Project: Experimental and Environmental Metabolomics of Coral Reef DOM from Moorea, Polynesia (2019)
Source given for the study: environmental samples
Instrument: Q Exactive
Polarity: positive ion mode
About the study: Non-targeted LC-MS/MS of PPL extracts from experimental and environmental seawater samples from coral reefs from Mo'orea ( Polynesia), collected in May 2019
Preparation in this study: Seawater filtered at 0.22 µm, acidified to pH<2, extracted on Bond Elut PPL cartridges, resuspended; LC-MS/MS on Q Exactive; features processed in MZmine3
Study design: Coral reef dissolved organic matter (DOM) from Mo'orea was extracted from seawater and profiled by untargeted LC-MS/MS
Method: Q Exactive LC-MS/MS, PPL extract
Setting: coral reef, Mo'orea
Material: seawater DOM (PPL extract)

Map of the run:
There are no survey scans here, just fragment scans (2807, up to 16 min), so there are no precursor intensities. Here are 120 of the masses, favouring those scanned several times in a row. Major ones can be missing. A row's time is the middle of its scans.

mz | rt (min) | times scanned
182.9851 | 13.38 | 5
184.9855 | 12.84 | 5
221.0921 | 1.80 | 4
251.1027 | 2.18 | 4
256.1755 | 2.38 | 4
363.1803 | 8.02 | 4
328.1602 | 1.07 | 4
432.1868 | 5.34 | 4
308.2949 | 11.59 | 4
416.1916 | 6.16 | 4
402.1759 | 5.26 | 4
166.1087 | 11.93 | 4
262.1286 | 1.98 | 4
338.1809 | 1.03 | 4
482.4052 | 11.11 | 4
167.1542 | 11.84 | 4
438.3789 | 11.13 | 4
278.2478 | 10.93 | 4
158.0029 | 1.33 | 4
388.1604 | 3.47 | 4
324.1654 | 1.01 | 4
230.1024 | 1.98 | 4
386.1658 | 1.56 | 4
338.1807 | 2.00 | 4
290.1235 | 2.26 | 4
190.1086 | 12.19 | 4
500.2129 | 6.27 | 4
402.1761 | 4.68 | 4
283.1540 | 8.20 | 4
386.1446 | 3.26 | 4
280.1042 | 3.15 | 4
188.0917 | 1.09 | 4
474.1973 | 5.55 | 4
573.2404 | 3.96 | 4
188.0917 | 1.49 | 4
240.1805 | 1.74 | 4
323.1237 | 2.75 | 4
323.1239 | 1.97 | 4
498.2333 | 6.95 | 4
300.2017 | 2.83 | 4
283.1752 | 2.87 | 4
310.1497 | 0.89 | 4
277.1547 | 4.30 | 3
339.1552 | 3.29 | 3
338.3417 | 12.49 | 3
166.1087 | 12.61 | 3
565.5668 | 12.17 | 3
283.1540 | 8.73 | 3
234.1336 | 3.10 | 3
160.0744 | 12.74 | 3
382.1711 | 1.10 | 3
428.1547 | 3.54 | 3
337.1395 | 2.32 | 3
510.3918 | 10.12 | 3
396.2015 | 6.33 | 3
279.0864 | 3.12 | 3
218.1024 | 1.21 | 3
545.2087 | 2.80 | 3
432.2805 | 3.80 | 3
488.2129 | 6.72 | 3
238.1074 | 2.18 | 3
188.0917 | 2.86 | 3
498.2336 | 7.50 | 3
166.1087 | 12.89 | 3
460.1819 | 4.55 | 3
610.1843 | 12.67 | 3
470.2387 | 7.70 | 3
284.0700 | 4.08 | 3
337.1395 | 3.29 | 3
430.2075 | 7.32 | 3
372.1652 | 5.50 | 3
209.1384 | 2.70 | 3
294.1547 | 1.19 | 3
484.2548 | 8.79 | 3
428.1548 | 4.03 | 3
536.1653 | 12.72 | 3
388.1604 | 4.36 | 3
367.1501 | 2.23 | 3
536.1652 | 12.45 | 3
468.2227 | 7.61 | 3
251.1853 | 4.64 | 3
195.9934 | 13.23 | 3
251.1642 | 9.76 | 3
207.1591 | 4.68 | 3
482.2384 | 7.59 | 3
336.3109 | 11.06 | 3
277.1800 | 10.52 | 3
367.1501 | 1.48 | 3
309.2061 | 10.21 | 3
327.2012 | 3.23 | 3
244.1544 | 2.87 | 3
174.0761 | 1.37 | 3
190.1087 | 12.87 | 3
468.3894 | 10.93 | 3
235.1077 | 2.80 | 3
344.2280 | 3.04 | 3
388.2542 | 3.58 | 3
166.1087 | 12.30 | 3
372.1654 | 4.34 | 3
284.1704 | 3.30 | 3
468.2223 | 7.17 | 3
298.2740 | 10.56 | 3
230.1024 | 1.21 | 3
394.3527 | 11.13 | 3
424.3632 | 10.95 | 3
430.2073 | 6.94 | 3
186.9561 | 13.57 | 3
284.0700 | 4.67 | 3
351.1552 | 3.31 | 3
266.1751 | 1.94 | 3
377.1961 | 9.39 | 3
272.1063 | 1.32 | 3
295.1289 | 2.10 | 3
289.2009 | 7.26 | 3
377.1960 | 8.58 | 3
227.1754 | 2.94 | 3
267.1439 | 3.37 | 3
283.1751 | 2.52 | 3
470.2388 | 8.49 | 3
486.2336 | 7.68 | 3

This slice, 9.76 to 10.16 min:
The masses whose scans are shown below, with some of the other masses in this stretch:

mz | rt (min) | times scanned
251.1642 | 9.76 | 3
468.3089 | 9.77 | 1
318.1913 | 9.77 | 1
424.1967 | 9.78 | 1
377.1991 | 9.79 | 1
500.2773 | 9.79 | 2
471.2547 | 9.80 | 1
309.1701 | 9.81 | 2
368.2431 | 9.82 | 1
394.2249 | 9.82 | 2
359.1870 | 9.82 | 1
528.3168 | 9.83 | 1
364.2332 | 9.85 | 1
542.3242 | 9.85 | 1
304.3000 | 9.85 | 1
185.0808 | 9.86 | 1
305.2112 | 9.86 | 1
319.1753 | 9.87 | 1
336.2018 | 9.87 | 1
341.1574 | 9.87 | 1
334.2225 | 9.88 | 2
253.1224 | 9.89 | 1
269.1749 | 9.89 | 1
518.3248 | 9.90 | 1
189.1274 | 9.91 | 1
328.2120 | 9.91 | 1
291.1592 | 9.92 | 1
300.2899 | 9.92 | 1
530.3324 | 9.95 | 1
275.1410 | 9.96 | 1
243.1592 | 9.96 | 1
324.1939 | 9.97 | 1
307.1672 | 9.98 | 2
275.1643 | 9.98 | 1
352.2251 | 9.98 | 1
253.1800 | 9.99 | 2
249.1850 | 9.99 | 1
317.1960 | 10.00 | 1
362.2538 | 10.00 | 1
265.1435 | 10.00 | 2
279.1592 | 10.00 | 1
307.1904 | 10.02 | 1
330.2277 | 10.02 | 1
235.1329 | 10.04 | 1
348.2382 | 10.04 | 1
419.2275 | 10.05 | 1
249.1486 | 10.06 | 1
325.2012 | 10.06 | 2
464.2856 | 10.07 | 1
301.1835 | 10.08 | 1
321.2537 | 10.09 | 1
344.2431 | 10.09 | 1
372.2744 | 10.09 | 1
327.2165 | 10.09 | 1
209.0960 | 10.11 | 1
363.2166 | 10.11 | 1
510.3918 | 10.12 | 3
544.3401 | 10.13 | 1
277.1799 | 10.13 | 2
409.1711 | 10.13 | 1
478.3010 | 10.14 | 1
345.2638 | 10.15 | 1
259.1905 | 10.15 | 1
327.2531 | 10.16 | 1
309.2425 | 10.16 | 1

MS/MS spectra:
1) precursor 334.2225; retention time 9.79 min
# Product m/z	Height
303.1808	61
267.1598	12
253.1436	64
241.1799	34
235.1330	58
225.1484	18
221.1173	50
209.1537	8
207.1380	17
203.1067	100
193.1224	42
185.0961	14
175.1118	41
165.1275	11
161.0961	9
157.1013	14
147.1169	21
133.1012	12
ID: C16H32NO6+; most likely C16H28O6 as [M+NH4]+. No structure assigned. Estimated probability 1.00.
Peaks:
- m/z 133.1012 C10H13+
- m/z 147.1169 C11H15+
- m/z 157.1013 C12H13+
- m/z 161.0961 C11H13O+
- m/z 165.1275 C11H17O+
- m/z 175.1118 C12H15O+
- m/z 203.1067 C13H15O2+
- m/z 207.1380 C13H19O2+
- m/z 209.1537 C13H21O2+
- m/z 221.1173 C13H17O3+
- m/z 225.1484 C13H21O3+
- m/z 235.1330 C14H19O3+
- m/z 241.1799 C14H25O3+ (C2H7NO3 lost)
- m/z 253.1436 C14H21O4+
- m/z 267.1598 C15H23O4+
- m/z 303.1808 C15H27O6+ (CH5N lost)

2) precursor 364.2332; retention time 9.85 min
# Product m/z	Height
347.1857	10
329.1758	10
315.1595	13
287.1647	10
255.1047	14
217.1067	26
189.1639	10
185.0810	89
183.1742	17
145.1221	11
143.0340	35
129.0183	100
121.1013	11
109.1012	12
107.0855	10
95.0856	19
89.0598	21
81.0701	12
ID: C17H34NO7+; most likely C17H30O7 as [M+NH4]+. No structure assigned. A better scan would help confirm this. Estimated probability 0.91.
Peaks:
- m/z 81.0701 C6H9+
- m/z 89.0598 C4H9O2+
- m/z 95.0856 C7H11+
- m/z 107.0855 C8H11+
- m/z 109.1012 C8H13+
- m/z 121.1013 C9H13+
- m/z 129.0183 C5H5O4+
- m/z 143.0340 C6H7O4+
- m/z 145.1221 C8H17O2+
- m/z 183.1742 C12H23O+
- m/z 185.0810 C9H13O4+
- m/z 189.1639 C14H21+
- m/z 217.1067 C10H17O5+

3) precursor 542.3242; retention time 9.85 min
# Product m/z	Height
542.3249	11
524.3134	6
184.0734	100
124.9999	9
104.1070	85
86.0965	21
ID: lysophosphatidylcholine; LPC 20:5; C28H48NO7P; [M+H]+.
Peaks:
- m/z 86.0965 C5H12N+
- m/z 104.1070 C5H14NO+
- m/z 124.9999 C2H6O4P+
- m/z 184.0734 C5H15NO4P+
- m/z 524.3134 C28H47NO6P+ (H2O lost)
- m/z 542.3249 C28H49NO7P+ (precursor)

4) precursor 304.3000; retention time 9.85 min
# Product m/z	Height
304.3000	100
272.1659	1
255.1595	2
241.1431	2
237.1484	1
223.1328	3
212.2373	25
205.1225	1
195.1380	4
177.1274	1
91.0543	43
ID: Benzododecinium, CCCCCCCCCCCC[N+](C)(C)Cc1ccccc1 or a close isomer (C21H38N, [M]+). Estimated probability 0.95. Class: Benzene and substituted derivatives.
Peaks:
- m/z 91.0543 C7H7+
- m/z 212.2373 C14H30N+ (C7H8 lost)
- m/z 304.3000 C21H38N+ (precursor)

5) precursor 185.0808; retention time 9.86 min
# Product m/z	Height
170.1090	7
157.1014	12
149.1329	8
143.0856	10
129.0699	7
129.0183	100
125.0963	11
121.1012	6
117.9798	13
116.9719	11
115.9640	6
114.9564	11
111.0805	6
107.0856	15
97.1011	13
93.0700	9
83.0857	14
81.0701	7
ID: C9H13O4+; most likely C9H12O4 as [M+H]+. No structure assigned. Estimated probability 0.85.
Peaks:
- m/z 81.0701 C6H9+
- m/z 83.0857 C6H11+
- m/z 93.0700 C7H9+ (C2H4O4 lost)
- m/z 97.1011 C7H13+ (C2O4 lost)
- m/z 107.0856 C8H11+ (CH2O4 lost)
- m/z 111.0805 C7H11O+ (C2H2O3 lost)
- m/z 129.0183 C5H5O4+ (C4H8 lost)

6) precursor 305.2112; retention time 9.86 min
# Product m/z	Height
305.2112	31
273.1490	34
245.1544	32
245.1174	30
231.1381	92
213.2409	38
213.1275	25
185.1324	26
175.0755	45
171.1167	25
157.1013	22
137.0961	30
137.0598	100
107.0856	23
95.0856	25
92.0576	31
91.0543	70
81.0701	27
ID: Composition C19H29O3+; not identified further. Estimated probability 1.00.
Peaks:
- m/z 81.0701 C6H9+
- m/z 91.0543 C7H7+
- m/z 95.0856 C7H11+
- m/z 107.0856 C8H11+
- m/z 137.0598 C8H9O2+
- m/z 137.0961 C9H13O+
- m/z 157.1013 C12H13+
- m/z 171.1167 C13H15+
- m/z 175.0755 C11H11O2+
- m/z 185.1324 C14H17+
- m/z 231.1381 C15H19O2+ (C4H10O lost)
- m/z 245.1544 C16H21O2+ (C3H8O lost)
- m/z 305.2112 C19H29O3+ (precursor)

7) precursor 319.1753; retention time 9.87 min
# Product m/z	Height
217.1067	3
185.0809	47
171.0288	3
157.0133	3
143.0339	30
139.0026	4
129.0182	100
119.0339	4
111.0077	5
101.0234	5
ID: C15H27O7+; most likely C15H26O7 as [M+H]+. No structure assigned. Estimated probability 1.00. Class: Carboxylic acids and derivatives.
Peaks:
- m/z 101.0234 C4H5O3+
- m/z 111.0077 C5H3O3+
- m/z 129.0182 C5H5O4+
- m/z 143.0339 C6H7O4+
- m/z 185.0809 C9H13O4+
Structure candidates for C15H26O7 [M+H]+, most likely first:
- CCCCOC(=O)CC(O)(CC(=O)OCCCC)C(=O)OC (in silico) 12%
- CCCCOC(=O)CC(O)(CC(=O)OC)C(=O)OCCCC (in silico) 7%
- CCCCOC(CC(=O)OC)(CC(=O)OCCC)C(=O)OC 3%
- other 78%

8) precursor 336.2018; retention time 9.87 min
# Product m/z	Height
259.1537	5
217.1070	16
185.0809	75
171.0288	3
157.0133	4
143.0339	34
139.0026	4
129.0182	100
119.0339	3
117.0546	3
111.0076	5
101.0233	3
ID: Elutes with scan 7, and together they fit one molecule, C15H26O7, as [M+H]+ there and [M+NH4]+ here. That would make the ion C15H30NO7+.
Peaks:
- m/z 111.0076 C5H3O3+
- m/z 129.0182 C5H5O4+
- m/z 143.0339 C6H7O4+
- m/z 217.1070 C10H17O5+
- m/z 259.1537 C13H23O5+ (C2H7NO2 lost)
Structure candidates for C15H26O7 [M+NH4]+, most likely first:
- CCCCOC(=O)CC(O)(CC(=O)OCCCC)C(=O)OC (in silico) 8%
- CCCCOC(=O)CC(O)(CC(=O)OC)C(=O)OCCCC (in silico) 4%
- other 88%

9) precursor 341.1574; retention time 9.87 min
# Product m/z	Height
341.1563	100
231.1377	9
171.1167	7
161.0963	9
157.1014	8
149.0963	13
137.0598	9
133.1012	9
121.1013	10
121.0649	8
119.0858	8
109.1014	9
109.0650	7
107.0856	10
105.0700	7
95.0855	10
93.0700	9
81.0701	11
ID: Comes out with scan 7, and the two masses fit one molecule, C15H26O7, as [M+H]+ there and [M+Na]+ here. That would make the ion C15H26NaO7+.
Peaks:
- m/z 81.0701 C6H9+
- m/z 93.0700 C7H9+
- m/z 95.0855 C7H11+
- m/z 105.0700 C8H9+
- m/z 107.0856 C8H11+
- m/z 109.0650 C7H9O+
- m/z 109.1014 C8H13+
- m/z 119.0858 C9H11+
- m/z 121.0649 C8H9O+
- m/z 121.1013 C9H13+
- m/z 133.1012 C10H13+
- m/z 137.0598 C8H9O2+
- m/z 149.0963 C10H13O+
- m/z 157.1014 C12H13+
- m/z 161.0963 C11H13O+
- m/z 171.1167 C13H15+
- m/z 341.1563 C15H26NaO7+ (precursor)

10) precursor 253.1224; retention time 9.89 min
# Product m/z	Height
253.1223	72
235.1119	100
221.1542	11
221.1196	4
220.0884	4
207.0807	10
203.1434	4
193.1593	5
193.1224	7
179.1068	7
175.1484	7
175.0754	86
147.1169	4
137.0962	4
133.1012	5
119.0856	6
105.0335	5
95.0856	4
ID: C17H17O2+; most likely C17H16O2 as [M+H]+. No structure assigned. Estimated probability 0.94.
Peaks:
- m/z 95.0856 C7H11+
- m/z 105.0335 C7H5O+
- m/z 119.0856 C9H11+
- m/z 133.1012 C10H13+
- m/z 175.0754 C11H11O2+ (C6H6 lost)
- m/z 207.0807 C15H11O+ (C2H6O lost)
- m/z 235.1119 C17H15O+ (H2O lost)
- m/z 253.1223 C17H17O2+ (precursor)

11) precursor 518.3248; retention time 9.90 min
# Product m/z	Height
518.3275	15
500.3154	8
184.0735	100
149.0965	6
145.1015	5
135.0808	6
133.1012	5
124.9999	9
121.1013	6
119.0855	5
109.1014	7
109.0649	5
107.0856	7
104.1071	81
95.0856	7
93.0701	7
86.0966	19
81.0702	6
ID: [M+H]+ of LPC 18:3, C26H48NO7P (rule-based lipid annotation).
Peaks:
- m/z 81.0702 C6H9+
- m/z 86.0966 C5H12N+
- m/z 93.0701 C7H9+
- m/z 95.0856 C7H11+
- m/z 104.1071 C5H14NO+
- m/z 107.0856 C8H11+
- m/z 109.0649 C7H9O+
- m/z 109.1014 C8H13+
- m/z 119.0855 C9H11+
- m/z 121.1013 C9H13+
- m/z 124.9999 C2H6O4P+
- m/z 133.1012 C10H13+
- m/z 135.0808 C9H11O+
- m/z 145.1015 C11H13+
- m/z 149.0965 C10H13O+
- m/z 184.0735 C5H15NO4P+
- m/z 518.3275 C26H49NO7P+ (precursor)

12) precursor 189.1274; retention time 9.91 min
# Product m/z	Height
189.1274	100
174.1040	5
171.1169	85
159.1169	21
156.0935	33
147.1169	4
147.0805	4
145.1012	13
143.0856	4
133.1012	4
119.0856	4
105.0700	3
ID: Composition C13H17O+; not identified further. Estimated probability 1.00.
Peaks:
- m/z 119.0856 C9H11+ (C4H6O lost)
- m/z 133.1012 C10H13+ (C3H4O lost)
- m/z 143.0856 C11H11+ (C2H6O lost)
- m/z 145.1012 C11H13+ (C2H4O lost)
- m/z 147.0805 C10H11O+ (C3H6 lost)
- m/z 147.1169 C11H15+ (C2H2O lost)
- m/z 156.0935 C12H12+•
- m/z 159.1169 C12H15+ (CH2O lost)
- m/z 171.1169 C13H15+ (H2O lost)
- m/z 189.1274 C13H17O+ (precursor)

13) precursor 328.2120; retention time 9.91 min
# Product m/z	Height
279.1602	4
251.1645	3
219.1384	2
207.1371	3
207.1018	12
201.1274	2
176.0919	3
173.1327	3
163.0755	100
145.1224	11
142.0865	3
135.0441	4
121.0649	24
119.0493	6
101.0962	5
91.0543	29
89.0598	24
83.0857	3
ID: C17H30NO5+; most likely C17H26O5 as [M+NH4]+. No structure assigned. Estimated probability 0.97.
Peaks:
- m/z 91.0543 C7H7+
- m/z 101.0962 C6H13O+
- m/z 119.0493 C8H7O+
- m/z 121.0649 C8H9O+
- m/z 145.1224 C8H17O2+
- m/z 163.0755 C10H11O2+

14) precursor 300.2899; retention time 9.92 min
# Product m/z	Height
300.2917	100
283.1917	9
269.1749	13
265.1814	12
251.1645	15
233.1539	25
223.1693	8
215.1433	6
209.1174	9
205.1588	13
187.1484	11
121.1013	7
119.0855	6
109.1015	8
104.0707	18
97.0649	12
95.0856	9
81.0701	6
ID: Small ions: 104.0707 C4H10NO2+, 97.0649 C6H9O+, 95.0856 C7H11+, 81.0701 C6H9+. No formula scored well. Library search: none.

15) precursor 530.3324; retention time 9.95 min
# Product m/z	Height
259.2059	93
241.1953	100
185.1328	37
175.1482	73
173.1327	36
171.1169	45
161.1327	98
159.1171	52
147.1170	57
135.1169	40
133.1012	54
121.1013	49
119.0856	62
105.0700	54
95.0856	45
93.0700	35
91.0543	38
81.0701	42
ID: C27H48NO9+; most likely C27H44O9 as [M+NH4]+. No structure assigned. Estimated probability 0.97.
Peaks:
- m/z 81.0701 C6H9+
- m/z 91.0543 C7H7+
- m/z 93.0700 C7H9+
- m/z 95.0856 C7H11+
- m/z 105.0700 C8H9+
- m/z 119.0856 C9H11+
- m/z 121.1013 C9H13+
- m/z 133.1012 C10H13+
- m/z 135.1169 C10H15+
- m/z 147.1170 C11H15+
- m/z 159.1171 C12H15+
- m/z 161.1327 C12H17+
- m/z 171.1169 C13H15+
- m/z 173.1327 C13H17+
- m/z 175.1482 C13H19+
- m/z 185.1328 C14H17+
- m/z 241.1953 C18H25+
- m/z 259.2059 C18H27O+

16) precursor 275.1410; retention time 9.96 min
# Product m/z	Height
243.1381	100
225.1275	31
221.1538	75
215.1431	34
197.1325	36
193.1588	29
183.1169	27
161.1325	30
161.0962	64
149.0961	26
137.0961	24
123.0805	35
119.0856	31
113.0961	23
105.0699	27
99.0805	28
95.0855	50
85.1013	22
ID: Small ions: 161.1325 C12H17+, 149.0961 C10H13O+, 137.0961 C9H13O+, 123.0805 C8H11O+, 119.0856 C9H11+, 113.0961 C7H13O+, 105.0699 C8H9+, 99.0805 C6H11O+, 95.0855 C7H11+, 85.1013 C6H13+. No formula scored well. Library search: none.

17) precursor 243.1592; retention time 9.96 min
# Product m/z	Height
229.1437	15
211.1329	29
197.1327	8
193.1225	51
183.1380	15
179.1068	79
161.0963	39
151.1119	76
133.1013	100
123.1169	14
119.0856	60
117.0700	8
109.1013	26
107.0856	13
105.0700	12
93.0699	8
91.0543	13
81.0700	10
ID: C13H23O4+; most likely C13H22O4 as [M+H]+. No structure assigned. Estimated probability 0.97.
Peaks:
- m/z 81.0700 C6H9+
- m/z 91.0543 C7H7+
- m/z 93.0699 C7H9+
- m/z 105.0700 C8H9+
- m/z 107.0856 C8H11+
- m/z 109.1013 C8H13+
- m/z 117.0700 C9H9+
- m/z 119.0856 C9H11+
- m/z 123.1169 C9H15+
- m/z 133.1013 C10H13+
- m/z 151.1119 C10H15O+ (C3H8O3 lost)
- m/z 161.0963 C11H13O+
- m/z 179.1068 C11H15O2+
- m/z 183.1380 C11H19O2+ (C2H4O2 lost)
- m/z 193.1225 C12H17O2+
- m/z 211.1329 C12H19O3+ (CH4O lost)
- m/z 229.1437 C12H21O4+ (CH2 lost)

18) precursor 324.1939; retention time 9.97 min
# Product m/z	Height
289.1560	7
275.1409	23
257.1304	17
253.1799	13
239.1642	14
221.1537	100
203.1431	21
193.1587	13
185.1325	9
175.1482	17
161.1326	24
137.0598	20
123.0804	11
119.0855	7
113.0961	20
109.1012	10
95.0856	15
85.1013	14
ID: Small ions: 161.1326 C12H17+, 137.0598 C8H9O2+, 123.0804 C8H11O+, 119.0855 C9H11+, 113.0961 C7H13O+, 109.1012 C8H13+, 95.0856 C7H11+, 85.1013 C6H13+. Ranked ion formulas (unconfirmed): C14H31NO5P+ 0.23. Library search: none.

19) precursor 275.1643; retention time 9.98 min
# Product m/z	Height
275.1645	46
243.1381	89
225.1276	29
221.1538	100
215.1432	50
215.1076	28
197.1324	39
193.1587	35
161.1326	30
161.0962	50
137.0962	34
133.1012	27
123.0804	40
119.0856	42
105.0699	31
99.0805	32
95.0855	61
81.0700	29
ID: Composition C17H23O3+; not identified further. Estimated probability 0.98.
Peaks:
- m/z 81.0700 C6H9+
- m/z 95.0855 C7H11+
- m/z 99.0805 C6H11O+
- m/z 105.0699 C8H9+
- m/z 119.0856 C9H11+
- m/z 123.0804 C8H11O+
- m/z 133.1012 C10H13+
- m/z 137.0962 C9H13O+
- m/z 161.0962 C11H13O+
- m/z 161.1326 C12H17+
- m/z 193.1587 C13H21O+ (C4H2O2 lost)
- m/z 197.1324 C15H17+ (C2H6O3 lost)
- m/z 215.1076 C14H15O2+ (C3H8O lost)
- m/z 215.1432 C15H19O+ (C2H4O2 lost)
- m/z 221.1538 C14H21O2+ (C3H2O lost)
- m/z 225.1276 C16H17O+
- m/z 243.1381 C16H19O2+ (CH4O lost)
- m/z 275.1645 C17H23O3+ (precursor)
Structure candidates for C17H24O4 [M+H-H2O]+, most likely first:
- COC(=O)CCCC(O)C#CC=CC=CC(O)CC1CC1 19%
- other 81%

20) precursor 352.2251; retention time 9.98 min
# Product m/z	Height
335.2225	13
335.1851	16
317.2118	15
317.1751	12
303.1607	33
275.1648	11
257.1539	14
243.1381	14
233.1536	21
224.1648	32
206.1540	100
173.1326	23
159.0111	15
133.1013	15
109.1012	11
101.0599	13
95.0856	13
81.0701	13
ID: Small ions: 173.1326 C13H17+, 133.1013 C10H13+, 109.1012 C8H13+, 101.0599 C5H9O2+, 95.0856 C7H11+, 81.0701 C6H9+. No formula scored well. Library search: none.

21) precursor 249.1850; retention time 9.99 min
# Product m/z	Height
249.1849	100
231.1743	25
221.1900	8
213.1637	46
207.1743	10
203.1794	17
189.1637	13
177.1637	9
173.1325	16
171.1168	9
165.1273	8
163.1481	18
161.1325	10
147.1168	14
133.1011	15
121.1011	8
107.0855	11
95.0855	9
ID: Composition C16H25O2+; not identified further. Estimated probability 1.00.
Peaks:
- m/z 95.0855 C7H11+
- m/z 107.0855 C8H11+
- m/z 121.1011 C9H13+
- m/z 133.1011 C10H13+
- m/z 147.1168 C11H15+
- m/z 161.1325 C12H17+ (C4H8O2 lost)
- m/z 163.1481 C12H19+ (C4H6O2 lost)
- m/z 165.1273 C11H17O+ (C5H8O lost)
- m/z 171.1168 C13H15+
- m/z 173.1325 C13H17+ (C3H8O2 lost)
- m/z 177.1637 C13H21+ (C3H4O2 lost)
- m/z 189.1637 C14H21+ (C2H4O2 lost)
- m/z 203.1794 C15H23+ (CH2O2 lost)
- m/z 207.1743 C14H23O+ (C2H2O lost)
- m/z 213.1637 C16H21+ (2 H2O lost)
- m/z 221.1900 C15H25O+ (CO lost)
- m/z 231.1743 C16H23O+ (H2O lost)
- m/z 249.1849 C16H25O2+ (precursor)

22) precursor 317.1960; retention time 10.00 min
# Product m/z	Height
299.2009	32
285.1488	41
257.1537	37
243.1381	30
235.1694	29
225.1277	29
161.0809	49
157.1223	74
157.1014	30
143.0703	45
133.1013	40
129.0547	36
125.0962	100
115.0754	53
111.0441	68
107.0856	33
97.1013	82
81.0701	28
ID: C16H29O6+; most likely C16H28O6 as [M+H]+. No structure assigned. Estimated probability 0.96.
Peaks:
- m/z 81.0701 C6H9+
- m/z 97.1013 C7H13+
- m/z 107.0856 C8H11+
- m/z 111.0441 C6H7O2+
- m/z 115.0754 C6H11O2+
- m/z 125.0962 C8H13O+
- m/z 129.0547 C6H9O3+
- m/z 133.1013 C10H13+
- m/z 143.0703 C7H11O3+
- m/z 157.1014 C12H13+
- m/z 157.1223 C9H17O2+
- m/z 161.0809 C7H13O4+
- m/z 235.1694 C15H23O2+

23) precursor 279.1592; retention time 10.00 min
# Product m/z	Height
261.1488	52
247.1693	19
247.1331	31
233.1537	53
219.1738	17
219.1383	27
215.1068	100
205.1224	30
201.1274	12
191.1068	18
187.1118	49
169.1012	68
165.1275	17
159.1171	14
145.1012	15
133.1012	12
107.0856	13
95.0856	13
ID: Composition C16H23O4+; not identified further. Estimated probability 1.00.
Peaks:
- m/z 95.0856 C7H11+
- m/z 107.0856 C8H11+
- m/z 133.1012 C10H13+
- m/z 145.1012 C11H13+
- m/z 159.1171 C12H15+
- m/z 165.1275 C11H17O+
- m/z 169.1012 C13H13+
- m/z 187.1118 C13H15O+ (C3H8O3 lost)
- m/z 191.1068 C12H15O2+ (C4H8O2 lost)
- m/z 201.1274 C14H17O+ (C2H6O3 lost)
- m/z 205.1224 C13H17O2+ (C3H6O2 lost)
- m/z 215.1068 C14H15O2+
- m/z 219.1383 C14H19O2+ (C2H4O2 lost)
- m/z 233.1537 C15H21O2+ (CH2O2 lost)
- m/z 247.1331 C15H19O3+ (CH4O lost)
- m/z 261.1488 C16H21O3+ (H2O lost)

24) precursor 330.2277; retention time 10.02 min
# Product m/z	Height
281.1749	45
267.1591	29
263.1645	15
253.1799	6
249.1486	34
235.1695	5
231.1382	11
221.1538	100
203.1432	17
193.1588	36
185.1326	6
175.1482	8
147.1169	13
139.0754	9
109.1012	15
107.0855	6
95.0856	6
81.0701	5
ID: C17H32NO5+; most likely C17H28O5 as [M+NH4]+. No structure assigned. Estimated probability 0.98.
Peaks:
- m/z 81.0701 C6H9+
- m/z 95.0856 C7H11+
- m/z 107.0855 C8H11+
- m/z 109.1012 C8H13+
- m/z 139.0754 C8H11O2+
- m/z 147.1169 C11H15+
- m/z 175.1482 C13H19+
- m/z 185.1326 C14H17+
- m/z 193.1588 C13H21O+
- m/z 203.1432 C14H19O+
- m/z 221.1538 C14H21O2+
- m/z 231.1382 C15H19O2+
- m/z 235.1695 C15H23O2+
- m/z 249.1486 C15H21O3+
- m/z 253.1799 C15H25O3+ (C2H7NO2 lost)
- m/z 263.1645 C16H23O3+
- m/z 267.1591 C15H23O4+
- m/z 281.1749 C16H25O4+
Structure candidates for C17H28O5 [M+NH4]+, most likely first:
- methyl 9-(2-methoxy-3,4-dimethyl-5-oxofuran-2-yl)nonanoate, COC(=O)CCCCCCCCC1(OC)OC(=O)C(C)=C1C 19%
- dimethyl 2-(2-oxocyclododecyl)propanedioate, COC(=O)C(C(=O)OC)C1CCCCCCCCCCC1=O 7%
- methyl 9-[5-(dimethoxymethyl)furan-2-yl]nonanoate, COC(=O)CCCCCCCCc1ccc(C(OC)OC)o1 5%
- other 69%

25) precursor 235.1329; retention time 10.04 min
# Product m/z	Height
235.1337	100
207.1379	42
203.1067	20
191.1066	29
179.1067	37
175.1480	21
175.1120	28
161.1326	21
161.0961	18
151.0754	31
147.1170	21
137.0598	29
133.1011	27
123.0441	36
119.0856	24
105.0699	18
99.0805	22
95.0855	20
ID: Composition C14H19O3+; not identified further. Estimated probability 1.00.
Peaks:
- m/z 95.0855 C7H11+
- m/z 99.0805 C6H11O+
- m/z 105.0699 C8H9+
- m/z 119.0856 C9H11+
- m/z 123.0441 C7H7O2+
- m/z 133.1011 C10H13+
- m/z 137.0598 C8H9O2+ (C6H10O lost)
- m/z 147.1170 C11H15+ (C3H4O3 lost)
- m/z 151.0754 C9H11O2+ (C5H8O lost)
- m/z 161.0961 C11H13O+ (C3H6O2 lost)
- m/z 161.1326 C12H17+ (C2H2O3 lost)
- m/z 175.1120 C12H15O+ (C2H4O2 lost)
- m/z 179.1067 C11H15O2+ (C3H4O lost)
- m/z 191.1066 C12H15O2+ (C2H4O lost)
- m/z 203.1067 C13H15O2+ (CH4O lost)
- m/z 207.1379 C13H19O2+ (CO lost)
- m/z 235.1337 C14H19O3+ (precursor)

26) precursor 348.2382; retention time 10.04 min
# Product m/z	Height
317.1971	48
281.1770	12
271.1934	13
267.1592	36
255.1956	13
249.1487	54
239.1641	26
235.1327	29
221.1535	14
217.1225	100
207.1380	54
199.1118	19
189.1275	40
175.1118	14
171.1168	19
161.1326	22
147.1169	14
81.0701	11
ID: C17H34NO6+; most likely C17H30O6 as [M+NH4]+. No structure assigned. Estimated probability 0.99. Class: Fatty Acyls.
Peaks:
- m/z 81.0701 C6H9+
- m/z 147.1169 C11H15+
- m/z 161.1326 C12H17+
- m/z 171.1168 C13H15+
- m/z 175.1118 C12H15O+
- m/z 189.1275 C13H17O+
- m/z 217.1225 C14H17O2+
- m/z 221.1535 C14H21O2+
- m/z 235.1327 C14H19O3+
- m/z 239.1641 C14H23O3+
- m/z 249.1487 C15H21O3+
- m/z 255.1956 C15H27O3+ (C2H7NO3 lost)
- m/z 267.1592 C15H23O4+

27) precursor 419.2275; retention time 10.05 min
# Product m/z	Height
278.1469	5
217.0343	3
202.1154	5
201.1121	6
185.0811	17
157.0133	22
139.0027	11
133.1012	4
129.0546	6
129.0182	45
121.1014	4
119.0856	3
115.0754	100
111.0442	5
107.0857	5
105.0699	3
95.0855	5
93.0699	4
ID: C20H35O9+; most likely C20H34O9 as [M+H]+. No structure assigned. Estimated probability 0.94.
Peaks:
- m/z 93.0699 C7H9+
- m/z 95.0855 C7H11+
- m/z 107.0857 C8H11+
- m/z 111.0442 C6H7O2+
- m/z 115.0754 C6H11O2+
- m/z 121.1014 C9H13+
- m/z 129.0182 C5H5O4+
- m/z 129.0546 C6H9O3+
- m/z 157.0133 C6H5O5+
- m/z 185.0811 C9H13O4+
- m/z 201.1121 C10H17O4+
Structure candidates for C20H34O9 [M+H]+, most likely first:
- CCCCOC(=O)COC(=O)CC(O)(CC(=O)OCCCC)C(=O)OCCCC 9%
- CCCCOC(=O)COC(=O)C(O)(CC(=O)OCCCC)CC(=O)OCCCC 7%
- other 84%

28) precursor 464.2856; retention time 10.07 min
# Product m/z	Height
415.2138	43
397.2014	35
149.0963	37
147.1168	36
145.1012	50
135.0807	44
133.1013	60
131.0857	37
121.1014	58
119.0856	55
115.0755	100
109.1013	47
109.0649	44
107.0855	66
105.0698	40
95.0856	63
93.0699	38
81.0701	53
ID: Tentative composition C22H42NO9+. Estimated probability 0.64.
Peaks:
- m/z 81.0701 C6H9+
- m/z 93.0699 C7H9+
- m/z 95.0856 C7H11+
- m/z 105.0698 C8H9+
- m/z 107.0855 C8H11+
- m/z 109.0649 C7H9O+
- m/z 109.1013 C8H13+
- m/z 115.0755 C6H11O2+
- m/z 119.0856 C9H11+
- m/z 121.1014 C9H13+
- m/z 131.0857 C10H11+
- m/z 133.1013 C10H13+
- m/z 135.0807 C9H11O+
- m/z 145.1012 C11H13+
- m/z 147.1168 C11H15+
- m/z 149.0963 C10H13O+

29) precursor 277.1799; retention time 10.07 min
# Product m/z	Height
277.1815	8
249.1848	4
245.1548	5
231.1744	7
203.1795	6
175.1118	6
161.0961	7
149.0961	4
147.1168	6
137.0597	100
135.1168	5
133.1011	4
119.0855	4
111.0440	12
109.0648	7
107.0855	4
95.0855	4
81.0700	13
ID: Composition C17H25O3+; not identified further. Estimated probability 1.00.
Peaks:
- m/z 81.0700 C6H9+
- m/z 95.0855 C7H11+
- m/z 109.0648 C7H9O+
- m/z 111.0440 C6H7O2+
- m/z 133.1011 C10H13+
- m/z 135.1168 C10H15+
- m/z 137.0597 C8H9O2+
- m/z 147.1168 C11H15+
- m/z 149.0961 C10H13O+
- m/z 161.0961 C11H13O+
- m/z 175.1118 C12H15O+
- m/z 203.1795 C15H23+ (C2H2O3 lost)
- m/z 231.1744 C16H23O+ (CH2O2 lost)
- m/z 277.1815 C17H25O3+ (precursor)

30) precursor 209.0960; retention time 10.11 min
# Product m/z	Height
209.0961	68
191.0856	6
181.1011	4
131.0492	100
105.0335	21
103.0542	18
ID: Putatively Chalcone (C15H12O, [M+H]+): O=C(C=Cc1ccccc1)c1ccccc1.
Peaks:
- m/z 103.0542 C8H7+ (*C=Cc1ccccc1)
- m/z 105.0335 C7H5O+ benzoyl
- m/z 131.0492 C9H7O+ (C6H6 lost)
- m/z 181.1011 C14H13+ (CO lost)
- m/z 191.0856 C15H11+ (H2O lost)
- m/z 209.0961 C15H13O+ (precursor)

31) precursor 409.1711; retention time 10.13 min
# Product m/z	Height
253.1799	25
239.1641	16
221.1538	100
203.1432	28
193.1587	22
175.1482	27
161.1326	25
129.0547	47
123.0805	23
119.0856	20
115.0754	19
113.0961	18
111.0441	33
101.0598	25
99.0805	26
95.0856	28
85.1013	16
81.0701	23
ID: Small ions: 161.1326 C12H17+, 129.0547 C6H9O3+, 123.0805 C8H11O+, 119.0856 C9H11+, 115.0754 C6H11O2+, 113.0961 C7H13O+, 111.0441 C6H7O2+, 101.0598 C5H9O2+, 99.0805 C6H11O+, 95.0856 C7H11+, 85.1013 C6H13+, 81.0701 C6H9+. Ranked ion formulas (unconfirmed): C17H29O11+ 0.43. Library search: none.

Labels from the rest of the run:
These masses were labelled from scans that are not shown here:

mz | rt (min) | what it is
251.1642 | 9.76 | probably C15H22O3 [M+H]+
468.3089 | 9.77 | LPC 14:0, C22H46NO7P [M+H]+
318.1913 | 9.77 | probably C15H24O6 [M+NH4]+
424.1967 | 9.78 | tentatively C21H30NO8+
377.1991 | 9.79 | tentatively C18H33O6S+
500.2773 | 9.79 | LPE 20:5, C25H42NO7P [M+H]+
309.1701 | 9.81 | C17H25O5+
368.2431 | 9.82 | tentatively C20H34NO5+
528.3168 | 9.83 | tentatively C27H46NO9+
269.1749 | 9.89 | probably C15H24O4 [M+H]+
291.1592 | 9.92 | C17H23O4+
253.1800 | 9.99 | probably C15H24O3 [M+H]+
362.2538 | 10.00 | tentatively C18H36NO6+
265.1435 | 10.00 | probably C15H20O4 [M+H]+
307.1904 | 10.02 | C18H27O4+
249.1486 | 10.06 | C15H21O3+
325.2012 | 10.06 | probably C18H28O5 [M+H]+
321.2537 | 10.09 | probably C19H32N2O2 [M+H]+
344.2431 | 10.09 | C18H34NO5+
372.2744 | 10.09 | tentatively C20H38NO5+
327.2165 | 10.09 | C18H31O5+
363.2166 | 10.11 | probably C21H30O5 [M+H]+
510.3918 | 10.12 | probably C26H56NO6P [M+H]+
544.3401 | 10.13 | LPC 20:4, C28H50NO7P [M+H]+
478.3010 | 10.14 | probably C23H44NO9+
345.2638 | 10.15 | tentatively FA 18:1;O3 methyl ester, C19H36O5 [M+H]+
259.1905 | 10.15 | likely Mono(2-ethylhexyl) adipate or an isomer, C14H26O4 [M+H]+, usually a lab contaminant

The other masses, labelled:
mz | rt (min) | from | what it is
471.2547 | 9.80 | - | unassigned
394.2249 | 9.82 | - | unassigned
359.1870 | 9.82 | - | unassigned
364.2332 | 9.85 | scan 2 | probably C17H30O7 [M+NH4]+
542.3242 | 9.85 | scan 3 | LPC 20:5, C28H48NO7P [M+H]+
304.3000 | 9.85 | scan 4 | Benzododecinium or an isomer, C21H38N [M]+, usually a lab contaminant
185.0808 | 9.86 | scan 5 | probably C9H12O4 [M+H]+
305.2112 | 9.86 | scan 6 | C19H29O3+
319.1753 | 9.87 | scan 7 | probably C15H26O7 [M+H]+
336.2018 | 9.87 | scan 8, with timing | probably [M+NH4]+ of the molecule that gives 319.1753 (C15H26O7)
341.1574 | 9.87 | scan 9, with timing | probably [M+Na]+ of the molecule that gives 319.1753 (C15H26O7)
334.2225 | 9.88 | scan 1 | probably C16H28O6 [M+NH4]+
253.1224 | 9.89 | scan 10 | probably C17H16O2 [M+H]+
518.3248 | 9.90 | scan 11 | LPC 18:3, C26H48NO7P [M+H]+
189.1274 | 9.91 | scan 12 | C13H17O+
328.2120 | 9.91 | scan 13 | probably C17H26O5 [M+NH4]+
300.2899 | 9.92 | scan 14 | unassigned
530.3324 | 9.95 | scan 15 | probably C27H44O9 [M+NH4]+
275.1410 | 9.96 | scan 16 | unassigned
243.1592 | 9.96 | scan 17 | probably C13H22O4 [M+H]+
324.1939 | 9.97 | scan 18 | unassigned
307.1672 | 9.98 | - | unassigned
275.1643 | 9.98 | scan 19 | C17H23O3+
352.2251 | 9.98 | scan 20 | unassigned
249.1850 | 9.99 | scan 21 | C16H25O2+
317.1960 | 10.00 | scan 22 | probably C16H28O6 [M+H]+
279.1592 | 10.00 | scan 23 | C16H23O4+
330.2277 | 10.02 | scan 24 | probably C17H28O5 [M+NH4]+
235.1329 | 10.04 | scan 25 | C14H19O3+
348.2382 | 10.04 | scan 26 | probably C17H30O6 [M+NH4]+
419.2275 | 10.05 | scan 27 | probably C20H34O9 [M+H]+
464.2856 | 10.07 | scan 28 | tentatively C22H42NO9+
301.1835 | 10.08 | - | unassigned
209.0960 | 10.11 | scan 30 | putatively Chalcone, C15H12O [M+H]+
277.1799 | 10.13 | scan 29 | C17H25O3+
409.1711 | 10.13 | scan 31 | unassigned
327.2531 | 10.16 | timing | probably [M+H-H2O]+ of the molecule that gives 345.2638 (tentatively FA 18:1;O3 methyl ester)
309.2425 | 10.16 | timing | probably [M+H-2H2O]+ of the molecule that gives 345.2638 (tentatively FA 18:1;O3 methyl ester)

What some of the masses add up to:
- At 9.87 min, 3 masses probably come from one molecule, C15H26O7: 319.1753 [M+H]+, 341.1574 [M+Na]+ and 336.2018 [M+NH4]+.
- At 10.15 min, 3 masses probably come from one molecule, tentatively FA 18:1;O3 methyl ester (C19H36O5): 345.2638 [M+H]+, 327.2531 [M+H-H2O]+ and 309.2425 [M+H-2H2O]+.